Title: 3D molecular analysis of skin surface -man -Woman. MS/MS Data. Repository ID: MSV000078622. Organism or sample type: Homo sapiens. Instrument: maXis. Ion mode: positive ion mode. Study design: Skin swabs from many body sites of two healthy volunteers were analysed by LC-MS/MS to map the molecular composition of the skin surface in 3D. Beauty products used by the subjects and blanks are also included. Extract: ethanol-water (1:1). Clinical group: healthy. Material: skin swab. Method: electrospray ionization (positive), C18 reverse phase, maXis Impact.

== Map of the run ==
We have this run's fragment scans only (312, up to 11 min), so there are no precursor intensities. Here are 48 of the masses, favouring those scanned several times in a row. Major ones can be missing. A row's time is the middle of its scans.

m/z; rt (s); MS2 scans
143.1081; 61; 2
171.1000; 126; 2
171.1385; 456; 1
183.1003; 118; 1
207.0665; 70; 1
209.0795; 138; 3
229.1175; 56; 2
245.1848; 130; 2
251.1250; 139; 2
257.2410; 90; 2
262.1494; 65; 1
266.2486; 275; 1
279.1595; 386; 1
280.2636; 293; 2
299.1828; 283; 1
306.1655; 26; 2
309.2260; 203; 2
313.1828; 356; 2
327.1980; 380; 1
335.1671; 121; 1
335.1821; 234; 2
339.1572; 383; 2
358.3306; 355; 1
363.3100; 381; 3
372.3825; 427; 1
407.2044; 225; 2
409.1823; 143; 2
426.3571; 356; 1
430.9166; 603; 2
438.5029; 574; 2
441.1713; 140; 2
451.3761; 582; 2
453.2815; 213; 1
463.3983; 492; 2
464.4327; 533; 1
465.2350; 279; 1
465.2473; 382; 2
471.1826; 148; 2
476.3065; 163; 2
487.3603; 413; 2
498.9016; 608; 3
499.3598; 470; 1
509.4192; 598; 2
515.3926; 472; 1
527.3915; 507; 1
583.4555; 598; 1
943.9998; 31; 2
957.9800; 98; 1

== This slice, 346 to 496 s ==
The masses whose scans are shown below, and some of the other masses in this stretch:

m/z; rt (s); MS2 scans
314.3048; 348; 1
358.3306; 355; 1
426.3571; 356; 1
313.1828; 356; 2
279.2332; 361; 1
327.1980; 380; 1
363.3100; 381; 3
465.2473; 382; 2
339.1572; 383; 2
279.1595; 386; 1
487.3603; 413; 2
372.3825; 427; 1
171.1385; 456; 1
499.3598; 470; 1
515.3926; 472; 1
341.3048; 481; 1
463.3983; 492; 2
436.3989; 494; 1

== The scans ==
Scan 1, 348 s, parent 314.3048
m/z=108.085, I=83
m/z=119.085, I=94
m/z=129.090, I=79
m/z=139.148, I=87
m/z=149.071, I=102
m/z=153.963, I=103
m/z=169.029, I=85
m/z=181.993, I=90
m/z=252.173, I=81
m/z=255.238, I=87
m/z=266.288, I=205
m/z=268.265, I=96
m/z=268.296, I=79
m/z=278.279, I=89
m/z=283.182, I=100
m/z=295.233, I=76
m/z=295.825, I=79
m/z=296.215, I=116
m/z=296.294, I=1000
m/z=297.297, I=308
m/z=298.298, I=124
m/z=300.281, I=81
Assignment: Composition C19H40NO2+; not identified further. (p = 0.93).
Possible structures for C19H39NO2 [M+H]+ (probability):
2-(methylamino)octadec-4-ene-1,3-diol, CCCCCCCCCCCCCC=CC(O)C(CO)NC: 0.15
other: 0.85

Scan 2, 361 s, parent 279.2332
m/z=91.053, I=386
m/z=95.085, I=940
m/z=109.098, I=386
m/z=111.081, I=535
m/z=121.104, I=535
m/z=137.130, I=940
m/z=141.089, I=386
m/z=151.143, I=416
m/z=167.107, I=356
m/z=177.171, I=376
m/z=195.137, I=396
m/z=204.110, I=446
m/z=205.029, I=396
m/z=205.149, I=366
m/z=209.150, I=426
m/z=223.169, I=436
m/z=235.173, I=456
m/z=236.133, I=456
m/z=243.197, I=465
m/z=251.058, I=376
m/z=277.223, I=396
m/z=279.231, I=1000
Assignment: Losses from the precursor: C4H8 to 223.169. Tentative composition C18H31O2+. Much of the strong signal is not assigned to this ion.

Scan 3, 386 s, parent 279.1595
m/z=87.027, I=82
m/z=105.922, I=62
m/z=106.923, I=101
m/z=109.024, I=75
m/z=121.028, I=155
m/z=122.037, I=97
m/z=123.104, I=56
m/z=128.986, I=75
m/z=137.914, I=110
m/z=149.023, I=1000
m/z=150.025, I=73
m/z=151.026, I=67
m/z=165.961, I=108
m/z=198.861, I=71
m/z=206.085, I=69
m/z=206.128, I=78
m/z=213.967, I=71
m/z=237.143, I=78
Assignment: Composition C16H23O4+; not identified further. (p = 0.99). Class: Benzene and substituted derivatives.
Possible structures for C16H22O4 [M+H]+ (probability):
Dibutyl phthalate, CCCCOC(=O)c1ccccc1C(=O)OCCCC: 0.43
Diisobutyl phthalate, CC(C)COC(=O)c1ccccc1C(=O)OCC(C)C: 0.04
other: 0.53

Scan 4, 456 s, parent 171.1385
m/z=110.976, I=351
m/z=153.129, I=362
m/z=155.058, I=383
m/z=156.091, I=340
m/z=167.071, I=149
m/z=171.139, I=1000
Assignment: Losses from the precursor: H2O to 153.129. Tentative composition C10H19O2+.

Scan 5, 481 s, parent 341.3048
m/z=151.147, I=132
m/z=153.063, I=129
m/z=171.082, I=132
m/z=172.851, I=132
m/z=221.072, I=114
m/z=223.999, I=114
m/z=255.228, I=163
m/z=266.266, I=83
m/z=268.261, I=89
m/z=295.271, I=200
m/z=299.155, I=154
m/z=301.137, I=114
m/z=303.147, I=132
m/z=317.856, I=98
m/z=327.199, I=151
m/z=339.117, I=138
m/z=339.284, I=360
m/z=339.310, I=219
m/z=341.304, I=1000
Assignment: Tentative composition C21H41O3+. Another ion of the same compound would help confirm this. Much of the strong signal is not assigned to this ion.

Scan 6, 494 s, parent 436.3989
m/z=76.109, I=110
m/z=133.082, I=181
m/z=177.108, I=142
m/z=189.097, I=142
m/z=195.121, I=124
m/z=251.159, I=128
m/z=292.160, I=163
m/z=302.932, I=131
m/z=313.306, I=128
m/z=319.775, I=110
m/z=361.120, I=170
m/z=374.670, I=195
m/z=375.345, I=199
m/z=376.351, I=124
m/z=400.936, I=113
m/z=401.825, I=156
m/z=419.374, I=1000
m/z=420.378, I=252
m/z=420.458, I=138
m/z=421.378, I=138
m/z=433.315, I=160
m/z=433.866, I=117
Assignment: Losses from the precursor: NH3 to 419.374. Tentative composition C24H54NO5+. A better scan would help confirm this. Much of the strong signal is not assigned to this ion.

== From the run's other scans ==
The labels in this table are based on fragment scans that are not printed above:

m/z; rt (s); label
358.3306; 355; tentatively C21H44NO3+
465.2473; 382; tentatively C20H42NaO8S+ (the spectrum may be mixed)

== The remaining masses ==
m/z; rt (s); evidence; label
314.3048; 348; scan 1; C19H40NO2+
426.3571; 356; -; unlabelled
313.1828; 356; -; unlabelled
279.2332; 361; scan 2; tentatively C18H31O2+ (the spectrum may be mixed)
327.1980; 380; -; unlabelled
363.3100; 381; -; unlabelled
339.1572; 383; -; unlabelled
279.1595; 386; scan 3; C16H23O4+
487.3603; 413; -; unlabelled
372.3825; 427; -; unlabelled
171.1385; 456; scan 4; tentatively C10H19O2+
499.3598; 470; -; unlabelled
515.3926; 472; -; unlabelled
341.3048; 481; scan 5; tentatively C21H41O3+ (the spectrum may be mixed)
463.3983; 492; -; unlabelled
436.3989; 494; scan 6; tentatively C24H54NO5+ (the spectrum may be mixed)